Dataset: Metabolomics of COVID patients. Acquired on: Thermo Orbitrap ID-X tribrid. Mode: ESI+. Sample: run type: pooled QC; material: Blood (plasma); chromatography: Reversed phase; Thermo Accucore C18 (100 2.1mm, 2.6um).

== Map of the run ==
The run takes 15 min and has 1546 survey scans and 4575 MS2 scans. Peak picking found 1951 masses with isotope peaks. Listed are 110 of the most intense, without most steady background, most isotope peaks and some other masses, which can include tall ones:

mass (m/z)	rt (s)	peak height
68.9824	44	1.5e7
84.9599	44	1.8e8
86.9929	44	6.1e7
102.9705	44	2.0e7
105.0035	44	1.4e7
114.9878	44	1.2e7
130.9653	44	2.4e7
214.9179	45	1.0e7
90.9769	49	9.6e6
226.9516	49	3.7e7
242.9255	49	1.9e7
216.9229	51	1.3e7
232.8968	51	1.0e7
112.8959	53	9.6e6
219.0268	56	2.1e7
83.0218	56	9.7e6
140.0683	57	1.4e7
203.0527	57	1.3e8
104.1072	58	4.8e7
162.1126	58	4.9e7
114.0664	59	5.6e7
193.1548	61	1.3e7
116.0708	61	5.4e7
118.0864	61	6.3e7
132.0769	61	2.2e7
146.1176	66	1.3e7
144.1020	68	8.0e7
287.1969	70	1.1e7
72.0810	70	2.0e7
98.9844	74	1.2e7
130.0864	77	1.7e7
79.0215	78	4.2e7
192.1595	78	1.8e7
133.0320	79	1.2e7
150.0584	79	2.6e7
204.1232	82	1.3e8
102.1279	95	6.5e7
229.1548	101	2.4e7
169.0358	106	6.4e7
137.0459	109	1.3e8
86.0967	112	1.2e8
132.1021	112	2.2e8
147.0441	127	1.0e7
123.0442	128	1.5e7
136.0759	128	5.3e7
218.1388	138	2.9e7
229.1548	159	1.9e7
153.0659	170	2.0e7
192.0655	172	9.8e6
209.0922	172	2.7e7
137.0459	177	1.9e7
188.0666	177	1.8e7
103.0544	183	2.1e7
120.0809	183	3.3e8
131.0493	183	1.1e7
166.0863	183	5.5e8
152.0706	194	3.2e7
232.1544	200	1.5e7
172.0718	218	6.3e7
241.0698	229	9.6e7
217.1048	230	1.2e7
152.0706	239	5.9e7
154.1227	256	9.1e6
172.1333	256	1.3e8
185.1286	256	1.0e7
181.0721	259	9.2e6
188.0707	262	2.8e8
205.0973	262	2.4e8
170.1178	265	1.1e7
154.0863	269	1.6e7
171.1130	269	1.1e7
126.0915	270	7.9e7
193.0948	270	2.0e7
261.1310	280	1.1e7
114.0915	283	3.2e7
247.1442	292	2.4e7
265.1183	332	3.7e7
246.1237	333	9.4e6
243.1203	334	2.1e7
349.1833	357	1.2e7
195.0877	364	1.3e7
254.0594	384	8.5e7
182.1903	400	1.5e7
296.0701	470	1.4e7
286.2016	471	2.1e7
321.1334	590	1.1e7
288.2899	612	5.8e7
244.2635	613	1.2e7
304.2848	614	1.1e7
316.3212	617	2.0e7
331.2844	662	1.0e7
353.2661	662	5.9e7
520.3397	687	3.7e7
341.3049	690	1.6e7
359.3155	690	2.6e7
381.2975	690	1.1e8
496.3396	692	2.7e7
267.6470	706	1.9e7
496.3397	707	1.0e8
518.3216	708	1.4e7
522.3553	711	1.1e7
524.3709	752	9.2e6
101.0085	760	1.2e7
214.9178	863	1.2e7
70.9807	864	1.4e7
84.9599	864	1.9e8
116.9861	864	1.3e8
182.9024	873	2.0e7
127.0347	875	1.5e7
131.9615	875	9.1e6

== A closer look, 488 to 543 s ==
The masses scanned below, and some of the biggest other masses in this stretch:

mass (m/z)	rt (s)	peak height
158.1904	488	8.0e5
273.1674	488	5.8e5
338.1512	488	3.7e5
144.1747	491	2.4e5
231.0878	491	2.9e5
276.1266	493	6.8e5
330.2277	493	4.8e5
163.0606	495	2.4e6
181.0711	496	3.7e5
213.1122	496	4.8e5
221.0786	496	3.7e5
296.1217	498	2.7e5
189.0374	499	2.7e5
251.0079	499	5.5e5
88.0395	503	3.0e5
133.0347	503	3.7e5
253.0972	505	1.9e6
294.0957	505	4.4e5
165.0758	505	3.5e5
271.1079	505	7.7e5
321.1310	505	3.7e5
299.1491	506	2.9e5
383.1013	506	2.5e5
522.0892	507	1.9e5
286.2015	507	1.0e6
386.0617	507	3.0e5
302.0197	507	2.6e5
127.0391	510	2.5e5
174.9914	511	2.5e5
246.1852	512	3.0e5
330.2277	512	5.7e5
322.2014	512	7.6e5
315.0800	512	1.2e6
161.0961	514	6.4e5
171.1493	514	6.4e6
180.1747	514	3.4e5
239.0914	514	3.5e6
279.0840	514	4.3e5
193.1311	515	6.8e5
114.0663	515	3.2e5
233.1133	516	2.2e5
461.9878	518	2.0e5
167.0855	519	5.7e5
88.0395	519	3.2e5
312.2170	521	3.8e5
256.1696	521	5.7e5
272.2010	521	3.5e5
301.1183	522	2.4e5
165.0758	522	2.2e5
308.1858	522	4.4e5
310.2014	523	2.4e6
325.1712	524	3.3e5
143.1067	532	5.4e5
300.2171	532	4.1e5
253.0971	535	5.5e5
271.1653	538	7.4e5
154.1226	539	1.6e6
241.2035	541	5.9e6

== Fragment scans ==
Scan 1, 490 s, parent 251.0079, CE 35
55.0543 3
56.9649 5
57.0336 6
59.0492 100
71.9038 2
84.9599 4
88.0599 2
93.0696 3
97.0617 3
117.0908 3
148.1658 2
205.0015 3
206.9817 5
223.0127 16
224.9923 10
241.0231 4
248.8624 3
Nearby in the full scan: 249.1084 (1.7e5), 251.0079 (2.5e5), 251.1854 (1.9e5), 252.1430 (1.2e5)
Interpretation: Precursor loses CO to 223.0127. Small ions: 59.0492 C3H7O+, 57.0336 C3H5O+. No formula scored well. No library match.

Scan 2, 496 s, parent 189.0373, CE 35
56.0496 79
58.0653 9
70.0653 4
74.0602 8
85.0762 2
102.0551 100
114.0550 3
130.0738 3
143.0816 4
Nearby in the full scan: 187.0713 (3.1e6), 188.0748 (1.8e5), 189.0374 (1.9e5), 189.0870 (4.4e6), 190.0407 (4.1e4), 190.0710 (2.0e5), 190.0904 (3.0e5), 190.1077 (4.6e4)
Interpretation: No formula scored well. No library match. The spectrum may be mixed.

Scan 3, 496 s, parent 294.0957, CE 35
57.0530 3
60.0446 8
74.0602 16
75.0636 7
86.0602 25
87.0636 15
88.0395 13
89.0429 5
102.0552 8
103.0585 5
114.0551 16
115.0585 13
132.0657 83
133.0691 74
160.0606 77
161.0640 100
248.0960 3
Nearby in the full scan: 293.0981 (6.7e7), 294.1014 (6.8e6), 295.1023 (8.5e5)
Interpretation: Small ions: 160.0606 C6H10NO4+, 132.0657 C5H10NO3+, 114.0551 C5H8NO2+, 102.0552 C4H8NO2+, 88.0395 C3H6NO2+, 86.0602 C4H8NO+, 74.0602 C3H8NO+, 60.0446 C2H6NO+. No formula scored well. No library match. The spectrum may be mixed.

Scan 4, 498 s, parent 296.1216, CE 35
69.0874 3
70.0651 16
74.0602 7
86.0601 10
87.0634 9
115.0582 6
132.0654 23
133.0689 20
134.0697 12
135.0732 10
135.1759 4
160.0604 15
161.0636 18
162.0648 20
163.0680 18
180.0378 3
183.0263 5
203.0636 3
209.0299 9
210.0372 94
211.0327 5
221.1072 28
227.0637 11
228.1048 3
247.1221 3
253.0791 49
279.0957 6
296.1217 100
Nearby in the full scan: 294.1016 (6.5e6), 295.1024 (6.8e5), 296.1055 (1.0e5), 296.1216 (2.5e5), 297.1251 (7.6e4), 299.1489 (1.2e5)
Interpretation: Best structure, with high confidence: c1ccc2c(c1)N=C(N1CCNCC1)c1ccccc1S2 (C17H17N3S, [M+H]+). Likely class: Benzothiazepines.
Ranked candidates for C17H17N3S [M+H]+:
- c1ccc2c(c1)N=C(N1CCNCC1)c1ccccc1S2: 1.00
- not listed: 0.00
Peaks:
- m/z 296.1217 C17H18N3S+ (precursor)
- m/z 279.0957 C17H15N2S+ (NH3 lost)
- m/z 253.0791 C15H13N2S+ (C2H5N lost)
- m/z 227.0637 C13H11N2S+ (C4H7N lost)
- m/z 221.1072 C15H13N2+ (C2H5NS lost)
- m/z 211.0327 C12H7N2S+ (C5H11N lost)
- m/z 210.0372 C13H8NS+ (*C1=Nc2ccccc2Sc2ccccc21)
- m/z 183.0263 C12H7S+
- m/z 115.0582 C6H11S+
- m/z 70.0651 C4H8N+

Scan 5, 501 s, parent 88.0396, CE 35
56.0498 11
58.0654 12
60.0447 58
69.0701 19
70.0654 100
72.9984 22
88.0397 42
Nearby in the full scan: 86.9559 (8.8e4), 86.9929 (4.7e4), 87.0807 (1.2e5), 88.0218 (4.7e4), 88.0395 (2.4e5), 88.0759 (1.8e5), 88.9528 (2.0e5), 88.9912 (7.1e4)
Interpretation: Likely formula C3H5NO2 ([M+H]+, ion C3H6NO2+). The spectrum may be mixed.

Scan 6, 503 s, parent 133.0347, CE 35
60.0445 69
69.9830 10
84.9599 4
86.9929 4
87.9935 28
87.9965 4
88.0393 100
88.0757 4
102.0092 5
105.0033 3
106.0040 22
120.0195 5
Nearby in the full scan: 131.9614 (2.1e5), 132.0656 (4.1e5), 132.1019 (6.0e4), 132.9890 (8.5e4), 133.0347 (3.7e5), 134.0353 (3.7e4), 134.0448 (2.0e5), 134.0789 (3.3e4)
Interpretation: No formula scored well. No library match.

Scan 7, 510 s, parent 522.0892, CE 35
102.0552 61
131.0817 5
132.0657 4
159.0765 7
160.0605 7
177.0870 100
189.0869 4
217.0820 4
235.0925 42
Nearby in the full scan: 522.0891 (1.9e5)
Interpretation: Small ions: 160.0605 C6H10NO4+, 159.0765 C6H11N2O3+, 102.0552 C4H8NO2+. Ranked ion formulas (unconfirmed): C14H26N3O14P2+, score 0.29. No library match.

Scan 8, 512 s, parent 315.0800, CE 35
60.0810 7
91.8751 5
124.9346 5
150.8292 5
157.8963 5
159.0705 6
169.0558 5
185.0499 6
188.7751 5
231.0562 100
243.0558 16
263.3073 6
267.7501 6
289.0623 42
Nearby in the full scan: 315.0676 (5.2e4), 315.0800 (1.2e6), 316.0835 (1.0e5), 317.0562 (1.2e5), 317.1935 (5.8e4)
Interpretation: The ion is C10H16N2NaO8+. A better scan would help confirm this. Some main peaks are unassigned, so the spectrum may be mixed.

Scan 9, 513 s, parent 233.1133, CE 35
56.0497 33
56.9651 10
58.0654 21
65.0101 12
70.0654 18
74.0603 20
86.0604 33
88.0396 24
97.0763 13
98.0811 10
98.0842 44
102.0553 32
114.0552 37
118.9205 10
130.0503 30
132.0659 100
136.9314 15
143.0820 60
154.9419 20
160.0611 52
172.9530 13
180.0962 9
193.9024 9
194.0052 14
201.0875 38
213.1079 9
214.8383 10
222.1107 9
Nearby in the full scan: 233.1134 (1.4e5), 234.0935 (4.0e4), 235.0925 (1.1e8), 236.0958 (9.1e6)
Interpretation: Best ion formula, uncertain: C9H17N2O5+.
Peaks:
- m/z 201.0875 C8H13N2O4+ (CH4O lost)
- m/z 160.0611 C6H10NO4+ (C3H7NO lost)
- m/z 143.0820 C6H11N2O2+ (C3H6O3 lost)
- m/z 132.0659 C5H10NO3+
- m/z 130.0503 C5H8NO3+
- m/z 114.0552 C5H8NO2+
- m/z 102.0553 C4H8NO2+
- m/z 97.0763 C5H9N2+
- m/z 88.0396 C3H6NO2+
- m/z 86.0604 C4H8NO+
- m/z 74.0603 C3H8NO+
- m/z 70.0654 C4H8N+
- m/z 58.0654 C3H8N+
- m/z 56.0497 C3H6N+

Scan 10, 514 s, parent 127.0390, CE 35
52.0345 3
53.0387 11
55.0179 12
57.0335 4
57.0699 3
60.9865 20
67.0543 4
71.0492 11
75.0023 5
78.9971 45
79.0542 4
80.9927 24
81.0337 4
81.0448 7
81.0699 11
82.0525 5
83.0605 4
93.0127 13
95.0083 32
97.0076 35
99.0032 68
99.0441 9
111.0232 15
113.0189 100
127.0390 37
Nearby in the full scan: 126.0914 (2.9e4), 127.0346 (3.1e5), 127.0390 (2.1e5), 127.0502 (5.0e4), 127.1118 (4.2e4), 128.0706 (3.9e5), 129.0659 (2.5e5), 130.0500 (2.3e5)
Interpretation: Best ion formula, uncertain: C6H7O3+. Some main peaks are unassigned, so the spectrum may be mixed. The spectrum may be mixed.

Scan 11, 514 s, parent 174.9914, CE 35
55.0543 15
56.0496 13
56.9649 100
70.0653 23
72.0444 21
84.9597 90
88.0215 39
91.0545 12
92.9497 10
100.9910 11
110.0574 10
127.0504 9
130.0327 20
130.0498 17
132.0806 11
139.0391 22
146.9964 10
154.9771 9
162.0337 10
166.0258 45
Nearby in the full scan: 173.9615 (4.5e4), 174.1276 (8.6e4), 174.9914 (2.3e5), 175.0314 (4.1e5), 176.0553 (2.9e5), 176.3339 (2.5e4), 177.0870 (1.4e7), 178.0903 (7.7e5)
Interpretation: No formula scored well. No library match. The spectrum may be mixed.

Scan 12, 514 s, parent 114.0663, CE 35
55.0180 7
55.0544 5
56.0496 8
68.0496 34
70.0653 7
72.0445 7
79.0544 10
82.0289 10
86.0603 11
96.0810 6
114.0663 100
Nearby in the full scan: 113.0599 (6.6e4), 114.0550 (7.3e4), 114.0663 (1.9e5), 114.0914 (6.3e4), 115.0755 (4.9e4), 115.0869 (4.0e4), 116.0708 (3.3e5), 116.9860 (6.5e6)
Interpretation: Likely formula C4H7N3O ([M+H]+, ion C4H8N3O+).

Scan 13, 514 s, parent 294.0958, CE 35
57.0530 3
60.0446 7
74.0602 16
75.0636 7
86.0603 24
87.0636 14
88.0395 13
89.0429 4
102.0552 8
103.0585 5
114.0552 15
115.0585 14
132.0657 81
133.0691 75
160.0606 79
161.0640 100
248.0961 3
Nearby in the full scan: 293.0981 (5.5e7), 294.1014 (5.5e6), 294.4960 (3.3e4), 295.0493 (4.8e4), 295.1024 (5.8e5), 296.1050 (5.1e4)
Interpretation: Small ions: 160.0606 C6H10NO4+, 132.0657 C5H10NO3+, 114.0552 C5H8NO2+, 102.0552 C4H8NO2+, 88.0395 C3H6NO2+, 86.0603 C4H8NO+, 74.0602 C3H8NO+, 60.0446 C2H6NO+. No formula scored well. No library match. The spectrum may be mixed.

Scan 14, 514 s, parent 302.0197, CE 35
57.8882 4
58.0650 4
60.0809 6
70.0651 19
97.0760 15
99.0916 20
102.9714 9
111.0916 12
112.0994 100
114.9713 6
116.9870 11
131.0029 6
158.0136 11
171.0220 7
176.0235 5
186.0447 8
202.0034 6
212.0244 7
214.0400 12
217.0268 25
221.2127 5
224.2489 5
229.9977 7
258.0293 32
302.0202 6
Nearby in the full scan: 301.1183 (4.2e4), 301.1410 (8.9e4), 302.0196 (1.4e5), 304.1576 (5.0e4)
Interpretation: Probably not a sample metabolite as such: iron adduct ion, FeC9H14N2O6+.

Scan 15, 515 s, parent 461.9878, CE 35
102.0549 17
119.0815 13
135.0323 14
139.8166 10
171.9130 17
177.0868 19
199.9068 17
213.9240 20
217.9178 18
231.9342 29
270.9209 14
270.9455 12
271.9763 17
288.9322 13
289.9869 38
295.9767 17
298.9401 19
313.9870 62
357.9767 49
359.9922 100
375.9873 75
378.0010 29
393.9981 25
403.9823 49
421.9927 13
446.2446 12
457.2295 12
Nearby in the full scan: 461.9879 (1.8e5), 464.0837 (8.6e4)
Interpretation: Likely inorganic or metal-containing ion.

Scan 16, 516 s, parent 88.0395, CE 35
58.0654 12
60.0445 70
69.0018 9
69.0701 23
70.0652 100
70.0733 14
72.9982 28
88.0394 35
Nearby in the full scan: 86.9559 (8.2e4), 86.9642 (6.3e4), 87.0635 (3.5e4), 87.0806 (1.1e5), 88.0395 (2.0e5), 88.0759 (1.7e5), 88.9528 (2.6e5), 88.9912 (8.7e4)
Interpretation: Best ion formula, uncertain: C3H6NO2+. May be an in-source fragment.

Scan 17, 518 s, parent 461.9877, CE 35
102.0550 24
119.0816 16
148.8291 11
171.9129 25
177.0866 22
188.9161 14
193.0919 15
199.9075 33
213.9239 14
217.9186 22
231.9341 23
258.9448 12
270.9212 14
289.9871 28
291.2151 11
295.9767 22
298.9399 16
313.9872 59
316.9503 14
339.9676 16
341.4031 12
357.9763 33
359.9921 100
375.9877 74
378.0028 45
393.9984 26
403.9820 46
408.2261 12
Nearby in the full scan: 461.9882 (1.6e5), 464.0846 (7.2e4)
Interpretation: Likely inorganic or metal-containing ion.

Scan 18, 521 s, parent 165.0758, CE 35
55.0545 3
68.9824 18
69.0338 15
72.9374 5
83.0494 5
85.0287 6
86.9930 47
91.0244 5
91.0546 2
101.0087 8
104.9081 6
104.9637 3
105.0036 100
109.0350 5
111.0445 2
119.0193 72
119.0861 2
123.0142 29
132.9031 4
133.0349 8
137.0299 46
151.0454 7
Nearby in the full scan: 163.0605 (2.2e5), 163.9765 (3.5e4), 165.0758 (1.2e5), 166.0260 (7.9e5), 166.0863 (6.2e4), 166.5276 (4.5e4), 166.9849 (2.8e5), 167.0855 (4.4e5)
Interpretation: Likely formula C6H12O5 ([M+H]+, ion C6H13O5+). Some main peaks are unassigned, so the spectrum may be mixed.

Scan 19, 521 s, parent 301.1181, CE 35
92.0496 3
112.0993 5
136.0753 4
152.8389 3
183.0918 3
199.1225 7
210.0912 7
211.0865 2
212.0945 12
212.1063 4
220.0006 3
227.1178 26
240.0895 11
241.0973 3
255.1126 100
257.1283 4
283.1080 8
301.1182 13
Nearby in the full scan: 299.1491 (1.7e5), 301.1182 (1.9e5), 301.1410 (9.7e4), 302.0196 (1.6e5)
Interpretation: Likely formula C16H16N2O4 ([M+H]+, ion C16H17N2O4+).
Peaks:
- m/z 301.1182 C16H17N2O4+ (precursor)
- m/z 283.1080 C16H15N2O3+ (H2O lost)
- m/z 257.1283 C15H17N2O2+ (CO2 lost)
- m/z 255.1126 C15H15N2O2+ (CH2O2 lost)
- m/z 240.0895 C14H12N2O2+•
- m/z 227.1178 C14H15N2O+ (C2H2O3 lost)
- m/z 212.1063 C14H14NO+ (C2H3NO3 lost)
- m/z 212.0945 C13H12N2O+•
- m/z 210.0912 C14H12NO+ (C2H5NO3 lost)
- m/z 199.1225 C13H15N2+
- m/z 136.0753 C8H10NO+

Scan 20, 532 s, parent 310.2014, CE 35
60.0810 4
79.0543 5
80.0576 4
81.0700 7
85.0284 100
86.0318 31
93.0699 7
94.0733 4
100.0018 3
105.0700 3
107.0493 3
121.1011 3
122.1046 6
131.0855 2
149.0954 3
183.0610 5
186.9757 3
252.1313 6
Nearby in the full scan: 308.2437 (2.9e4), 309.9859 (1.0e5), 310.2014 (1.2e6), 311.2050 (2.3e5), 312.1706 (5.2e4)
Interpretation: The ion is C17H28NO4+.
Peaks:
- m/z 93.0699 C7H9+
- m/z 85.0284 C4H5O2+
- m/z 81.0700 C6H9+
- m/z 79.0543 C6H7+

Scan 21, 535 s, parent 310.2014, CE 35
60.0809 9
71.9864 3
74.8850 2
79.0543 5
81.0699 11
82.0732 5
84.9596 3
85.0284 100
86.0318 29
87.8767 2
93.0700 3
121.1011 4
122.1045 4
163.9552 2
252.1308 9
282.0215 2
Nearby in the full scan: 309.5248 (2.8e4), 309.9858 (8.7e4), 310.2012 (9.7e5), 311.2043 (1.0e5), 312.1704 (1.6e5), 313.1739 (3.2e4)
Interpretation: The ion is C17H28NO4+. Likely class: Fatty Acyls.
Peaks:
- m/z 85.0284 C4H5O2+
- m/z 81.0699 C6H9+
- m/z 79.0543 C6H7+
- m/z 60.0809 C3H10N+

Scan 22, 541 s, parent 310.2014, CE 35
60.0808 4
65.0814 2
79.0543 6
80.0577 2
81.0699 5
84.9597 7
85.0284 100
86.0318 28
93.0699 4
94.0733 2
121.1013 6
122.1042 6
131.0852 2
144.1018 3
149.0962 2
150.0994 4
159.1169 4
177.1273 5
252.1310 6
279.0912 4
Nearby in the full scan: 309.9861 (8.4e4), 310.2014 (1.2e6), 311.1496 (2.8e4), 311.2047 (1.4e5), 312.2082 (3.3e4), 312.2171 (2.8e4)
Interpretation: The ion is C17H28NO4+.
Peaks:
- m/z 177.1273 C12H17O+
- m/z 121.1013 C9H13+
- m/z 93.0699 C7H9+
- m/z 85.0284 C4H5O2+
- m/z 81.0699 C6H9+
- m/z 79.0543 C6H7+
- m/z 60.0808 C3H10N+

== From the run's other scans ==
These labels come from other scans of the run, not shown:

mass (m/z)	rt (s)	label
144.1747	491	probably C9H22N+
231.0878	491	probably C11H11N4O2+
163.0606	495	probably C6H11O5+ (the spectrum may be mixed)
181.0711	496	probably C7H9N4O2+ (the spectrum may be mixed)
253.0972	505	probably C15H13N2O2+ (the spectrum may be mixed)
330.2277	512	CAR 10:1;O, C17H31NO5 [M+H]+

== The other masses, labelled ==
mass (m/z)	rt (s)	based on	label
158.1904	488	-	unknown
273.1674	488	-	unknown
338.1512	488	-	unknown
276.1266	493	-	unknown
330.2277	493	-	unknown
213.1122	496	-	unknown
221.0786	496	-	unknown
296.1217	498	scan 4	c1ccc2c(c1)N=C(N1CCNCC1)c1ccccc1S2, C17H17N3S [M+H]+
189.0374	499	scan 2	unknown
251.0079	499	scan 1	unknown
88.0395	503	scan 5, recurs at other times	probably C3H5NO2 [M+H]+ (the spectrum may be mixed) (perhaps background, or a peak's tail)
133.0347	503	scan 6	unknown
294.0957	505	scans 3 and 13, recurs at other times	unknown (perhaps background, or a peak's tail)
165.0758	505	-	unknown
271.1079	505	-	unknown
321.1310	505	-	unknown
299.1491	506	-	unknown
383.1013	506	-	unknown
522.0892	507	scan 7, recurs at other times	unknown (perhaps background, or a peak's tail)
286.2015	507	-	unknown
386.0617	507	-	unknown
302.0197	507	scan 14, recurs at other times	probably an iron adduct ion (perhaps background, or a peak's tail)
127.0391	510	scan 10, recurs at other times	tentatively C6H7O3+ (the spectrum may be mixed) (perhaps background, or a peak's tail)
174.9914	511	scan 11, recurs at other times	unknown (perhaps background, or a peak's tail)
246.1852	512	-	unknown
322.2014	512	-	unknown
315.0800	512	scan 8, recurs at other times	probably C10H16N2NaO8+ (the spectrum may be mixed) (perhaps background, or a peak's tail)
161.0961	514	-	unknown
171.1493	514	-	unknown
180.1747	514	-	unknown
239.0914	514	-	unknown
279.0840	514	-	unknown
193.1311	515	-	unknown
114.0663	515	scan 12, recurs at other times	probably C4H7N3O [M+H]+ (perhaps background, or a peak's tail)
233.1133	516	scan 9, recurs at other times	tentatively C9H17N2O5+ (perhaps background, or a peak's tail)
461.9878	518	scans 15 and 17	probably an inorganic or metal-containing ion
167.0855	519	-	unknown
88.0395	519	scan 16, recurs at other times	tentatively C3H6NO2+ (perhaps background, or a peak's tail)
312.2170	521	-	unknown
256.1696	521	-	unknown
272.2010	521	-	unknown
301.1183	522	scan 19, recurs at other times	probably C16H16N2O4 [M+H]+ (perhaps background, or a peak's tail)
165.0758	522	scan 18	probably C6H12O5 [M+H]+ (the spectrum may be mixed)
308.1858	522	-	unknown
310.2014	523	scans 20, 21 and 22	C17H28NO4+
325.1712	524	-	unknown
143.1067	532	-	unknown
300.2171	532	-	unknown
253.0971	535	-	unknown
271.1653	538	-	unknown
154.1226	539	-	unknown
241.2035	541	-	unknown